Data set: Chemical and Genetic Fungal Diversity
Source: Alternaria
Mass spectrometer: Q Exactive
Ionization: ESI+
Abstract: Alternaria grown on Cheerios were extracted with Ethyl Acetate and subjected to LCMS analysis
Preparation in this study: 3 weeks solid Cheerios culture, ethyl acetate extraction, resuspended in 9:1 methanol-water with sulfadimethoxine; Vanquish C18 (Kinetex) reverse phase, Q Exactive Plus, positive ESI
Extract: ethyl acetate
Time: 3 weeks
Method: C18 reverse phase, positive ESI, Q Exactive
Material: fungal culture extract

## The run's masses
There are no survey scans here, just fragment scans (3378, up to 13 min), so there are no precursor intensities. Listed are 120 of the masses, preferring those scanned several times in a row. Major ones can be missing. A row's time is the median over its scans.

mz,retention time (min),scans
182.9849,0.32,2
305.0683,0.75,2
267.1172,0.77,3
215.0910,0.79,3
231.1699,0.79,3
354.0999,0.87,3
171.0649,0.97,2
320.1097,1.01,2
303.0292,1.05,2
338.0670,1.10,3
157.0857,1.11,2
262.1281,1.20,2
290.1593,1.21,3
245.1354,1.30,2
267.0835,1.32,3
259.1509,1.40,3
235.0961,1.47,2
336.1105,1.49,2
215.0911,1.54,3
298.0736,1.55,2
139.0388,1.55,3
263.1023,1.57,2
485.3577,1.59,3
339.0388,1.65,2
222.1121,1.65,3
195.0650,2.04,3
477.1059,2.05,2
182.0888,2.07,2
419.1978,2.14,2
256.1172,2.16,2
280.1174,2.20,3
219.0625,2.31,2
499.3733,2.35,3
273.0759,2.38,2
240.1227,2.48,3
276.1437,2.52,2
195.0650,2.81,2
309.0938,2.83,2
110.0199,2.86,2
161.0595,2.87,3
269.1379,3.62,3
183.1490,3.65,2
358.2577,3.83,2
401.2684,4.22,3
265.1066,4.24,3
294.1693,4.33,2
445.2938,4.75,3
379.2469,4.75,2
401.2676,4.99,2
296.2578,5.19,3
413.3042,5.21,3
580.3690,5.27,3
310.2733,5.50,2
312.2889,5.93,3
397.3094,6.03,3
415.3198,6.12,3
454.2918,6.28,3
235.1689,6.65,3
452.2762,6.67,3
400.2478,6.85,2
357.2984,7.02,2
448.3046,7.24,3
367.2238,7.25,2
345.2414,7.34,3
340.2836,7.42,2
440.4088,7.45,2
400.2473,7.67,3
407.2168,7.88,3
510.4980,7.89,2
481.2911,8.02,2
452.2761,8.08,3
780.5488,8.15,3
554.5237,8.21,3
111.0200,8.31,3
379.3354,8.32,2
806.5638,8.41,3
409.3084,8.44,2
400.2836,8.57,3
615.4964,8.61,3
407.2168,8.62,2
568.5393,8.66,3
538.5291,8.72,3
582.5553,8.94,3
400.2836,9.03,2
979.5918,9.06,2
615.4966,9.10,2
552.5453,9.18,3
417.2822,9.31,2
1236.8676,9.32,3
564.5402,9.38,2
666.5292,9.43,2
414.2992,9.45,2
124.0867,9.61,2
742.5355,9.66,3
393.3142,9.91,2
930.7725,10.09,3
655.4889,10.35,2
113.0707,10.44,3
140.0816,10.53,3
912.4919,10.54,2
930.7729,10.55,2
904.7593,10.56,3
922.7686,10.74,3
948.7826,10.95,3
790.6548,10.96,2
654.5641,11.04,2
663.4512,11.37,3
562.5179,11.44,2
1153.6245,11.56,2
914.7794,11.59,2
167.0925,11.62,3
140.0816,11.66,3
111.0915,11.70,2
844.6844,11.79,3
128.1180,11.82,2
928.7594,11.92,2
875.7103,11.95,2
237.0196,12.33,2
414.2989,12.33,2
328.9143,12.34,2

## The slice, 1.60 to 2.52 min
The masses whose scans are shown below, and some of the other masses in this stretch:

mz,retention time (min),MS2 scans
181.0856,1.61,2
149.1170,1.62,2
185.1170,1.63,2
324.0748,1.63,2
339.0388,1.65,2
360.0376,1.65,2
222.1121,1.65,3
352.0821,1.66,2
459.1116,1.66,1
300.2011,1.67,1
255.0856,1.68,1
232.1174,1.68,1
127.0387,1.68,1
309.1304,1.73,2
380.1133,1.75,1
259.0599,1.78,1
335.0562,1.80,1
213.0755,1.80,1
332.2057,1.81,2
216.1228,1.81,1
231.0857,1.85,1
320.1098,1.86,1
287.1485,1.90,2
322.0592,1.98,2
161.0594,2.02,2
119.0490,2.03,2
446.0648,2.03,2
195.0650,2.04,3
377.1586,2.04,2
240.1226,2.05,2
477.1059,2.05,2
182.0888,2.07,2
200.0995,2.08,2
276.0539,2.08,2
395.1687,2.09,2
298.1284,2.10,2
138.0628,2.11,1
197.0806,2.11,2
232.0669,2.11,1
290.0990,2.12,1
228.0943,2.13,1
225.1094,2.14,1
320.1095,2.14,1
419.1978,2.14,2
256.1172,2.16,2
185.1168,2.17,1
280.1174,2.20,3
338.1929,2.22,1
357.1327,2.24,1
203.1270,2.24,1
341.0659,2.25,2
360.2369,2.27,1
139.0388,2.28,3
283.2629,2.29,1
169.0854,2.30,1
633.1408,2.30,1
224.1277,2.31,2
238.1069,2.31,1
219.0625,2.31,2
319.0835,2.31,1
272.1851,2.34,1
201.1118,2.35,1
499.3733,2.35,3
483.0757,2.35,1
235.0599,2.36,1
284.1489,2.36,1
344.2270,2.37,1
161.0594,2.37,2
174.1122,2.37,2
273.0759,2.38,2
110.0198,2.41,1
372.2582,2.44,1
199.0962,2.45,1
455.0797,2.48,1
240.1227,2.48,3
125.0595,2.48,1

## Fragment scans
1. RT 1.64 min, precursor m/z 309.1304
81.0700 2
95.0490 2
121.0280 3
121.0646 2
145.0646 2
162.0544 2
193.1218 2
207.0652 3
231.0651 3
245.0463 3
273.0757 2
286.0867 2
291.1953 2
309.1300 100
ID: Tentative composition C14H22NaO6+. This ion alone may not settle the call.
Peak formulas, by exact mass:
  m/z 309.1300 precursor
  m/z 207.0652 C11H11O4+
  m/z 193.1218 C12H17O2+
  m/z 145.0646 C10H9O+
  m/z 121.0646 C8H9O+
  m/z 121.0280 C7H5O2+
  m/z 95.0490 C6H7O+
  m/z 81.0700 C6H9+

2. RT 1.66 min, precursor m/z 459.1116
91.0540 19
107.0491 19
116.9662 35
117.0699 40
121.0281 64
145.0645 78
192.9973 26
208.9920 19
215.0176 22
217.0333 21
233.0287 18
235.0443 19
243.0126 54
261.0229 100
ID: Reads as calcium adduct ion (CaC14H26N3O10Na+).

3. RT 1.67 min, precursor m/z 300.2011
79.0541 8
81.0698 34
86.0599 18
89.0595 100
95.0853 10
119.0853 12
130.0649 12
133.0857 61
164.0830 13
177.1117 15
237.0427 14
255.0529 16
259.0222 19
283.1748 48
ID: Tentative composition C12H30NO7+.
Peak formulas, by exact mass:
  m/z 283.1748 C12H27O7+ (NH3 lost)
  m/z 164.0830 C10H12O2+•
  m/z 133.0857 C6H13O3+
  m/z 119.0853 C9H11+
  m/z 95.0853 C7H11+
  m/z 89.0595 C4H9O2+
  m/z 81.0698 C6H9+
  m/z 79.0541 C6H7+
Structure candidates for C12H26O7 [M+NH4]+, most likely first:
  Hexaethylene glycol, OCCOCCOCCOCCOCCOCCO (0.35)
  not listed (0.65)

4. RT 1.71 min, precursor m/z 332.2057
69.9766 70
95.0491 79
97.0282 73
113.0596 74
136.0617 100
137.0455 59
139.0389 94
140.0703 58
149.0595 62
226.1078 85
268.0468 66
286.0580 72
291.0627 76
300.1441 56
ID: Tentative composition C16H30NO6+. A better scan would help confirm this.
Peak formulas, by exact mass:
  m/z 149.0595 C9H9O2+
  m/z 140.0703 C7H10NO2+
  m/z 139.0389 C7H7O3+
  m/z 113.0596 C6H9O2+
  m/z 97.0282 C5H5O2+
  m/z 95.0491 C6H7O+

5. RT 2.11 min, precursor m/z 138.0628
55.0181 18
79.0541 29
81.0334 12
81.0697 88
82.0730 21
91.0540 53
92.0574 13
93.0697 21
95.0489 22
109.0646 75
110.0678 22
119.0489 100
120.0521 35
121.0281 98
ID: Ion C8H9O2+, likely [M+H]+ of C8H8O2; structure open. What was isolated is the M+1 isotope of that ion.

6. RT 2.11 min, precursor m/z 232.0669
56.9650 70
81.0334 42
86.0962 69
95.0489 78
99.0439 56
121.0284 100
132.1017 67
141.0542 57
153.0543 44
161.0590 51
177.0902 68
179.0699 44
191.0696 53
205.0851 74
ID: Fragments with one fitting formula: 141.0542 C7H9O3+.

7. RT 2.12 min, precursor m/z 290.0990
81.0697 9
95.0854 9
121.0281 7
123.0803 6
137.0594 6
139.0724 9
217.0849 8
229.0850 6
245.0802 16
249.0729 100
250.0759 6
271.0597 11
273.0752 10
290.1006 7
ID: Tentative composition C13H17NNaO5+.
Peak formulas, by exact mass:
  m/z 290.1006 precursor
  m/z 249.0729 C11H14NaO5+ (C2H3N lost)
  m/z 217.0849 C13H13O3+
  m/z 139.0724 C6H12NaO2+
  m/z 137.0594 C8H9O2+
  m/z 123.0803 C8H11O+
  m/z 121.0281 C7H5O2+
  m/z 95.0854 C7H11+
  m/z 81.0697 C6H9+

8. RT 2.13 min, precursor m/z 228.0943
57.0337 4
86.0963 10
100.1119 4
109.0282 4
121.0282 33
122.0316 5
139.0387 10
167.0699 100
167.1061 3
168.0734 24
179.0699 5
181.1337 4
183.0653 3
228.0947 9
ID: No confident match or formula.

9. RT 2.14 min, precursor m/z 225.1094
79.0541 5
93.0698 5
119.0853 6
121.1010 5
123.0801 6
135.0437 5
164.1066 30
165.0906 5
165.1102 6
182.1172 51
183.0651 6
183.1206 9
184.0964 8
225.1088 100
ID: Composition C10H18NaO4+; not identified further. This ion alone may not settle the call.

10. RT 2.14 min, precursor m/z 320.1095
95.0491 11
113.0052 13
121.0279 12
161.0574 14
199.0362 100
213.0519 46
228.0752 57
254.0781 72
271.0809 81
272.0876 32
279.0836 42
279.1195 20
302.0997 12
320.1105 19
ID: Ion C14H19NNaO6+, likely [M+Na]+ of C14H19NO6; structure open.
Peak formulas, by exact mass:
  m/z 320.1105 precursor
  m/z 302.0997 C14H17NNaO5+ (H2O lost)
  m/z 279.0836 C12H16NaO6+ (C2H3N lost)
  m/z 228.0752 C12H13NaO3+•
  m/z 213.0519 C11H10NaO3+
  m/z 199.0362 C10H8NaO3+
  m/z 161.0574 C8H10NaO2+
  m/z 121.0279 C7H5O2+
  m/z 95.0491 C6H7O+

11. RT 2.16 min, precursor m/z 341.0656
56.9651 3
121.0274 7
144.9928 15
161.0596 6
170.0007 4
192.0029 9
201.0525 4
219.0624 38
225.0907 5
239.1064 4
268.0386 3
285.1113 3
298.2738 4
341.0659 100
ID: Reads as calcium adduct ion (CaC15H18O5Na+).

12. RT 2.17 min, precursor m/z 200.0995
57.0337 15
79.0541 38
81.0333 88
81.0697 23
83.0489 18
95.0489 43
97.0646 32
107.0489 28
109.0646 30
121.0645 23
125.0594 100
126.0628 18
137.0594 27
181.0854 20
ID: Ion C10H15O4+, likely [M+H]+ of C10H14O4; structure open. What was isolated is the M+1 isotope of that ion.

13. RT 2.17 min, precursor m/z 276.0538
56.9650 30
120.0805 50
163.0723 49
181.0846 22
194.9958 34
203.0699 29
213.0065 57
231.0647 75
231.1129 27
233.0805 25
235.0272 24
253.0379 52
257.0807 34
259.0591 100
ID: Likely metal adduct ion.

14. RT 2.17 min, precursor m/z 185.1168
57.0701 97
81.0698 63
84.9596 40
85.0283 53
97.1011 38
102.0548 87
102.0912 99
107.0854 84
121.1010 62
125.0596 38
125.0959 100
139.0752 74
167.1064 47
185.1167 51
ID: Precursor loses H2O to 167.1064, C2H6O to 139.0752, C2H4O2 to 125.0959. Fragments with one fitting formula: 139.0752 C8H11O2+, 125.0959 C8H13O+, 125.0596 C7H9O2+, 107.0854 C8H11+, 97.1011 C7H13+, 85.0283 C4H5O2+, 81.0698 C6H9+, 57.0701 C4H9+.

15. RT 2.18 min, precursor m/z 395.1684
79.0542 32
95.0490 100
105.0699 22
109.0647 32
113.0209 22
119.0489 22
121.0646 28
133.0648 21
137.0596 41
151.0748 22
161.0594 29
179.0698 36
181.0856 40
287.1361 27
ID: Formula candidates: C20H27O8+ 0.88. Top candidate: [M+H]+ of C20H26O8. Assuming C20H27O8+: assigned ions: 181.0856 C10H13O3+, 179.0698 C10H11O3+, 161.0594 C10H9O2+, 151.0748 C9H11O2+, 137.0596 C8H9O2+, 133.0648 C9H9O+, 121.0646 C8H9O+, 119.0489 C8H7O+, 109.0647 C7H9O+, 105.0699 C8H9+, 95.0490 C6H7O+, 79.0542 C6H7+.

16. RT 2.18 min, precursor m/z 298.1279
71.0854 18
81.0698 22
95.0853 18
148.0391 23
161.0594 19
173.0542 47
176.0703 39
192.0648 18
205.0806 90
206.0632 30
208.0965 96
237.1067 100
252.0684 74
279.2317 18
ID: Comes out with scan 10, and the two masses fit one molecule, C14H19NO6, as [M+Na]+ there and [M+H]+ here. So this ion is probably C14H20NO6+.

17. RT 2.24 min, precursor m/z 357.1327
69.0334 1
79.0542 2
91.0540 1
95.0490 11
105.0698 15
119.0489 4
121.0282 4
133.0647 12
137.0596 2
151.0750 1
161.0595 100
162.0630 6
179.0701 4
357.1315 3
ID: Composition C20H21O6+; not identified further.
Peak formulas, by exact mass:
  m/z 357.1315 precursor
  m/z 179.0701 C10H11O3+
  m/z 161.0595 C10H9O2+
  m/z 133.0647 C9H9O+
  m/z 105.0698 C8H9+
  m/z 95.0490 C6H7O+

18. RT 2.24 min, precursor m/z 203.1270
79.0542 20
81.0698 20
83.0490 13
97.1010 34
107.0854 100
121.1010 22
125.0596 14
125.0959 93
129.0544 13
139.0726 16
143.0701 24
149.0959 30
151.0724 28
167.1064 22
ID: Ion C10H19O4+, likely [M+H]+ of C10H18O4; structure open.
Peak formulas, by exact mass:
  m/z 167.1064 C10H15O2+ (2 H2O lost)
  m/z 149.0959 C10H13O+ (3 H2O lost)
  m/z 143.0701 C7H11O3+ (C3H8O lost)
  m/z 129.0544 C6H9O3+ (C4H10O lost)
  m/z 125.0959 C8H13O+ (C2H6O3 lost)
  m/z 125.0596 C7H9O2+
  m/z 107.0854 C8H11+
  m/z 97.1010 C7H13+
  m/z 83.0490 C5H7O+
  m/z 81.0698 C6H9+
  m/z 79.0542 C6H7+

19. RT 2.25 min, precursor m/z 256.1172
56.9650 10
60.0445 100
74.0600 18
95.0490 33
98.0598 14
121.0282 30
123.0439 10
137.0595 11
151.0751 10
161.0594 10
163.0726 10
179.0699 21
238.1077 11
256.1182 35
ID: Tentative composition C12H18NO5+.
Peak formulas, by exact mass:
  m/z 256.1182 precursor
  m/z 238.1077 C12H16NO4+ (H2O lost)
  m/z 179.0699 C10H11O3+ (C2H7NO2 lost)
  m/z 161.0594 C10H9O2+
  m/z 151.0751 C9H11O2+
  m/z 137.0595 C8H9O2+
  m/z 123.0439 C7H7O2+
  m/z 121.0282 C7H5O2+
  m/z 98.0598 C5H8NO+
  m/z 95.0490 C6H7O+
  m/z 74.0600 C3H8NO+
  m/z 60.0445 C2H6NO+

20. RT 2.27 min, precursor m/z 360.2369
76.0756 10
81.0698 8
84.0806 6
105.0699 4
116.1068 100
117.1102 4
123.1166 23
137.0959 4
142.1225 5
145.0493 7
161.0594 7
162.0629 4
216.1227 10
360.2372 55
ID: Ion C18H34NO6+, likely [M+H]+ of C18H33NO6; structure open.
Peak formulas, by exact mass:
  m/z 360.2372 precursor
  m/z 216.1227 C10H18NO4+
  m/z 161.0594 C10H9O2+
  m/z 145.0493 C6H9O4+
  m/z 142.1225 C8H16NO+
  m/z 123.1166 C9H15+
  m/z 116.1068 C6H14NO+
  m/z 84.0806 C5H10N+
  m/z 81.0698 C6H9+
  m/z 76.0756 C3H10NO+

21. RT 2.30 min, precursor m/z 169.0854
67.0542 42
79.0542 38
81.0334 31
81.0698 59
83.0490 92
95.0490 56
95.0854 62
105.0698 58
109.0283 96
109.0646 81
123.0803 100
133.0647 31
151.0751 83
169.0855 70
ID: Composition C9H13O3+; not identified further.
Peak formulas, by exact mass:
  m/z 169.0855 precursor
  m/z 151.0751 C9H11O2+ (H2O lost)
  m/z 133.0647 C9H9O+ (2 H2O lost)
  m/z 123.0803 C8H11O+ (CH2O2 lost)
  m/z 109.0646 C7H9O+ (C2H4O2 lost)
  m/z 109.0283 C6H5O2+ (C3H8O lost)
  m/z 105.0698 C8H9+ (CH2O2 + H2O lost)
  m/z 95.0854 C7H11+ (C2H2O3 lost)
  m/z 95.0490 C6H7O+ (C3H6O2 lost)
  m/z 83.0490 C5H7O+ (C4H6O2 lost)
  m/z 81.0698 C6H9+ (C3H4O3 lost)
  m/z 81.0334 C5H5O+ (C4H8O2 lost)
  m/z 79.0542 C6H7+ (C3H6O3 lost)
  m/z 67.0542 C5H7+

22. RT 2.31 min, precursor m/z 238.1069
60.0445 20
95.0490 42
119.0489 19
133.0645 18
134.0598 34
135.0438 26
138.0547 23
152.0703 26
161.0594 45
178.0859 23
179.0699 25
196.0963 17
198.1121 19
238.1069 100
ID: Composition C12H16NO4+; not identified further.
Peak formulas, by exact mass:
  m/z 238.1069 precursor
  m/z 196.0963 C10H14NO3+ (C2H2O lost)
  m/z 179.0699 C10H11O3+ (C2H5NO lost)
  m/z 178.0859 C10H12NO2+ (C2H4O2 lost)
  m/z 161.0594 C10H9O2+ (C2H7NO2 lost)
  m/z 152.0703 C8H10NO2+ (C4H6O2 lost)
  m/z 138.0547 C7H8NO2+
  m/z 135.0438 C8H7O2+
  m/z 134.0598 C8H8NO+
  m/z 133.0645 C9H9O+
  m/z 119.0489 C8H7O+
  m/z 95.0490 C6H7O+
  m/z 60.0445 C2H6NO+

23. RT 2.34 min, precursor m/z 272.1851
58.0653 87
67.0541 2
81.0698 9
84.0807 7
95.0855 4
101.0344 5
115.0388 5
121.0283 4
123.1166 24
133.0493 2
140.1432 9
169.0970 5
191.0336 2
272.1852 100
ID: Ion C14H26NO4+, likely [M+H]+ of C14H25NO4; structure open. Class: Fatty Acyls.
Peak formulas, by exact mass:
  m/z 272.1852 precursor
  m/z 140.1432 C9H18N+
  m/z 123.1166 C9H15+
  m/z 121.0283 C7H5O2+
  m/z 115.0388 C5H7O3+
  m/z 95.0855 C7H11+
  m/z 84.0807 C5H10N+
  m/z 81.0698 C6H9+
  m/z 58.0653 C3H8N+
Structure candidates for C14H25NO4 [M+H]+, most likely first:
  COC(=O)CCC(=O)OC1CC(C)(C)NC(C)(C)C1 (0.25)
  CC1(C)CC(OC(=O)CCCC(=O)O)CC(C)(C)N1 (0.23)
  CC(CC(=O)OC1CC(C)(C)NC(C)(C)C1)C(=O)O (0.04)
  not listed (0.48)

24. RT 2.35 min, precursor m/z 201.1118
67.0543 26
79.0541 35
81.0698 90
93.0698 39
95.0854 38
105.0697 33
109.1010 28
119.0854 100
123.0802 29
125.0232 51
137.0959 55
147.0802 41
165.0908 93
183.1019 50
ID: Composition C10H17O4+; not identified further.
Peak formulas, by exact mass:
  m/z 183.1019 C10H15O3+ (H2O lost)
  m/z 165.0908 C10H13O2+ (2 H2O lost)
  m/z 147.0802 C10H11O+ (3 H2O lost)
  m/z 137.0959 C9H13O+ (CH2O2 + H2O lost)
  m/z 123.0802 C8H11O+ (C2H6O3 lost)
  m/z 119.0854 C9H11+
  m/z 109.1010 C8H13+ (C2H4O4 lost)
  m/z 105.0697 C8H9+
  m/z 95.0854 C7H11+
  m/z 93.0698 C7H9+
  m/z 81.0698 C6H9+
  m/z 79.0541 C6H7+
  m/z 67.0543 C5H7+

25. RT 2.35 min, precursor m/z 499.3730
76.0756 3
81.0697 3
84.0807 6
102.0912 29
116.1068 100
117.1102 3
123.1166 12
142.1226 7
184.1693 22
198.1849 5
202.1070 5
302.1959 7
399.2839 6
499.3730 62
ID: Ion C27H51N2O6+, likely [M+H]+ of C27H50N2O6; structure open.
Peak formulas, by exact mass:
  m/z 499.3730 precursor
  m/z 399.2839 C21H39N2O5+
  m/z 302.1959 C15H28NO5+
  m/z 202.1070 C9H16NO4+
  m/z 198.1849 C12H24NO+
  m/z 184.1693 C11H22NO+
  m/z 142.1226 C8H16NO+
  m/z 123.1166 C9H15+
  m/z 116.1068 C6H14NO+
  m/z 102.0912 C5H12NO+
  m/z 84.0807 C5H10N+

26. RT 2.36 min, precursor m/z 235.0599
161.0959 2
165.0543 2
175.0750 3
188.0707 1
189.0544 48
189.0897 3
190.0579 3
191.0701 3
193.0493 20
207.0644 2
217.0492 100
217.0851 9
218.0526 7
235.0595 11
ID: Ion C12H11O5+, likely [M+H]+ of C12H10O5; structure open.
Peak formulas, by exact mass:
  m/z 235.0595 precursor
  m/z 217.0492 C12H9O4+ (H2O lost)
  m/z 193.0493 C10H9O4+ (C2H2O lost)
  m/z 189.0544 C11H9O3+ (CH2O2 lost)
Structure candidates for C12H10O5 [M+H]+, most likely first:
  Cc1cc(=O)c2c(CC(=O)O)cc(O)cc2o1 (0.12)
  Anhydrobrazilic Acid, COc1ccc2c(=O)c(CC(=O)O)coc2c1 (0.08)
  6-acetyl-5,7-dihydroxy-2-methylchromen-4-one, CC(=O)c1c(O)cc2oc(C)cc(=O)c2c1O (0.04)
  not listed (0.76)

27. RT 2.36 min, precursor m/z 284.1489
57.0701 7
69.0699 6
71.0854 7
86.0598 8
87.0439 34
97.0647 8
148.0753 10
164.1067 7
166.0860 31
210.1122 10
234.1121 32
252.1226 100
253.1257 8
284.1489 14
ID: Ion C14H22NO5+, likely [M+H]+ of C14H21NO5; structure open.
Peak formulas, by exact mass:
  m/z 284.1489 precursor
  m/z 252.1226 C13H18NO4+ (CH4O lost)
  m/z 234.1121 C13H16NO3+
  m/z 210.1122 C11H16NO3+ (C3H6O2 lost)
  m/z 166.0860 C9H12NO2+
  m/z 164.1067 C10H14NO+
  m/z 148.0753 C9H10NO+
  m/z 97.0647 C6H9O+
  m/z 87.0439 C4H7O2+
  m/z 86.0598 C4H8NO+
  m/z 71.0854 C5H11+
  m/z 69.0699 C5H9+
  m/z 57.0701 C4H9+

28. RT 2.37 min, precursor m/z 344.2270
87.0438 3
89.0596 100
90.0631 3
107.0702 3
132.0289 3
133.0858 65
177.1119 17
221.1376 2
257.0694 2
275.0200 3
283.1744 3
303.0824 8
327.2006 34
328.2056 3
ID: Best structure, with high confidence: heptaethylene glycol, OCCOCCOCCOCCOCCOCCOCCO (C14H30O8, [M+NH4]+). Class: Organooxygen compounds.
Peak formulas, by exact mass:
  m/z 327.2006 C14H31O8+ (NH3 lost)
  m/z 177.1119 C8H17O4+ (piece *CCOCCOCCOCCO)
  m/z 133.0858 C6H13O3+ (piece *CCOCCOCCO)
  m/z 89.0596 C4H9O2+ (piece *CCOCCO)
Structure candidates for C14H30O8 [M+NH4]+, most likely first:
  heptaethylene glycol, OCCOCCOCCOCCOCCOCCOCCO (0.96)
  not listed (0.04)

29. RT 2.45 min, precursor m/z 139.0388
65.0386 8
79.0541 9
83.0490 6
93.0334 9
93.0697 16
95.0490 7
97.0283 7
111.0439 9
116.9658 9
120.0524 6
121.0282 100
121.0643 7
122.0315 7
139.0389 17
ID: Ion C7H7O3+, likely [M+H]+ of C7H6O3; structure open.
Peak formulas, by exact mass:
  m/z 139.0389 precursor
  m/z 121.0282 C7H5O2+ (H2O lost)
  m/z 111.0439 C6H7O2+ (CO lost)
  m/z 97.0283 C5H5O2+ (C2H2O lost)
  m/z 95.0490 C6H7O+ (CO2 lost)
  m/z 93.0334 C6H5O+ (CH2O2 lost)
  m/z 83.0490 C5H7O+ (C2O2 lost)
  m/z 65.0386 C5H5+ (C2H2O3 lost)
Structure candidates for C7H6O3 [M+H]+, most likely first:
  3-(furan-2-yl)prop-2-enoic acid, O=C(O)C=Cc1ccco1 (0.07)
  5-(2-oxopropylidene)furan-2-one, CC(=O)C=C1C=CC(=O)O1 (0.05)
  not listed (0.88)

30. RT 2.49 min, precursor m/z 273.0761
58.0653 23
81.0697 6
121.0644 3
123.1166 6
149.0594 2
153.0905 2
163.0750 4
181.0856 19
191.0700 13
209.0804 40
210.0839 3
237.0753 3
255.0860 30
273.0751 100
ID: Ion C15H13O5+, likely [M+H]+ of C15H12O5; structure open.

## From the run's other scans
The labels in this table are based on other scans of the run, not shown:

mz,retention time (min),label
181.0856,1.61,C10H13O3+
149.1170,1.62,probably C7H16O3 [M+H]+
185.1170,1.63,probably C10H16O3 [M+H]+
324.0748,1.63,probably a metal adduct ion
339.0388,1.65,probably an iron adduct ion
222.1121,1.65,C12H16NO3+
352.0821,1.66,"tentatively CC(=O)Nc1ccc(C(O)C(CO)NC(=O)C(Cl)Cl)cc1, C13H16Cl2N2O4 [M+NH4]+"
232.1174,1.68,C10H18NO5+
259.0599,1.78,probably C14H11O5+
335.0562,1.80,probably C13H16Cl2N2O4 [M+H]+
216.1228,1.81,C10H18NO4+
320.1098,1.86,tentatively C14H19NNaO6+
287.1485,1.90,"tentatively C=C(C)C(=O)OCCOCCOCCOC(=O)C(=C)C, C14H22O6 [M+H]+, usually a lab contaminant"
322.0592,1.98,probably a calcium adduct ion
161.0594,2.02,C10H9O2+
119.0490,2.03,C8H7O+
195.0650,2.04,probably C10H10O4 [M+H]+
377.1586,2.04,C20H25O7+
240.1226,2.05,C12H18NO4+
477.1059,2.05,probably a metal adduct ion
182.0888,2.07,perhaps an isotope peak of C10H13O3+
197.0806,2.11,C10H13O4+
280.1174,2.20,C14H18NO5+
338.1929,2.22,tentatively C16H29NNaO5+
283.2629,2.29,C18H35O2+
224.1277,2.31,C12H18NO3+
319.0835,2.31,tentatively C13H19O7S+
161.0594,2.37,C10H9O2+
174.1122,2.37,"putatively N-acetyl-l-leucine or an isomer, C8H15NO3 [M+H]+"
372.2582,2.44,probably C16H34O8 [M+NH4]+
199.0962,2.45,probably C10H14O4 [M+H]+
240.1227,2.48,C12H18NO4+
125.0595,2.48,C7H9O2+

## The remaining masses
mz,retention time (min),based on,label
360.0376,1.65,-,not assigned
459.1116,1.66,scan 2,probably a calcium adduct ion
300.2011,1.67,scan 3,tentatively C12H30NO7+
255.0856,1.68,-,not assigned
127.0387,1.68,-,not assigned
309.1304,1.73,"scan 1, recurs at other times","tentatively C14H22NaO6+ (perhaps background, or a peak's tail)"
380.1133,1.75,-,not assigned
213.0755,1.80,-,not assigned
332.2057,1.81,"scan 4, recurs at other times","tentatively C16H30NO6+ (perhaps background, or a peak's tail)"
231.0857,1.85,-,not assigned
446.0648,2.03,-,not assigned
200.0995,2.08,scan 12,perhaps an isotope peak of C10H15O4+
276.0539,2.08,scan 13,probably a metal adduct ion
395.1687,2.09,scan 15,not assigned
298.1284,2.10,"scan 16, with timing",probably [M+H]+ of the molecule that gives 320.1095 (C14H19NO6)
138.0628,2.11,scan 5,perhaps an isotope peak of C8H9O2+
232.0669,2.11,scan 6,not assigned
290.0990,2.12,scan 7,tentatively C13H17NNaO5+
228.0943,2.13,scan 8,not assigned
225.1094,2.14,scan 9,probably C10H18NaO4+
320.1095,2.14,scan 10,probably C14H19NO6 [M+Na]+
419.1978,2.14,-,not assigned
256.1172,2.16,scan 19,tentatively C12H18NO5+
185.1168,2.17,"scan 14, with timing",probably [M+H-H2O]+ of the molecule that gives 203.1270 (C10H18O4)
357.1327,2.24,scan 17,C20H21O6+
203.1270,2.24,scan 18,probably C10H18O4 [M+H]+
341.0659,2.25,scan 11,probably a calcium adduct ion
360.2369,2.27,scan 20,probably C18H33NO6 [M+H]+
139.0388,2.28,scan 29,probably C7H6O3 [M+H]+
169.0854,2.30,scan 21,C9H13O3+
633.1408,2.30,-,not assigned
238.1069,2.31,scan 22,C12H16NO4+
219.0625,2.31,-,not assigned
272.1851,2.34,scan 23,probably C14H25NO4 [M+H]+
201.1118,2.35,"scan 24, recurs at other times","C10H17O4+ (perhaps background, or a peak's tail)"
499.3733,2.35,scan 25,probably C27H50N2O6 [M+H]+
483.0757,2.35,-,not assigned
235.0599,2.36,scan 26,probably C12H10O5 [M+H]+
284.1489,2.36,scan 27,probably C14H21NO5 [M+H]+
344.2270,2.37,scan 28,"heptaethylene glycol, C14H30O8 [M+NH4]+, usually a lab contaminant"
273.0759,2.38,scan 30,probably C15H12O5 [M+H]+
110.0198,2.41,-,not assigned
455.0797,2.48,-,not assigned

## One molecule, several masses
- At 2.14 min, 2 masses probably come from one molecule, C14H19NO6: 320.1095 [M+Na]+ and 298.1284 [M+H]+.
- At 2.24 min, 2 masses probably come from one molecule, C10H18O4: 203.1270 [M+H]+ and 185.1168 [M+H-H2O]+.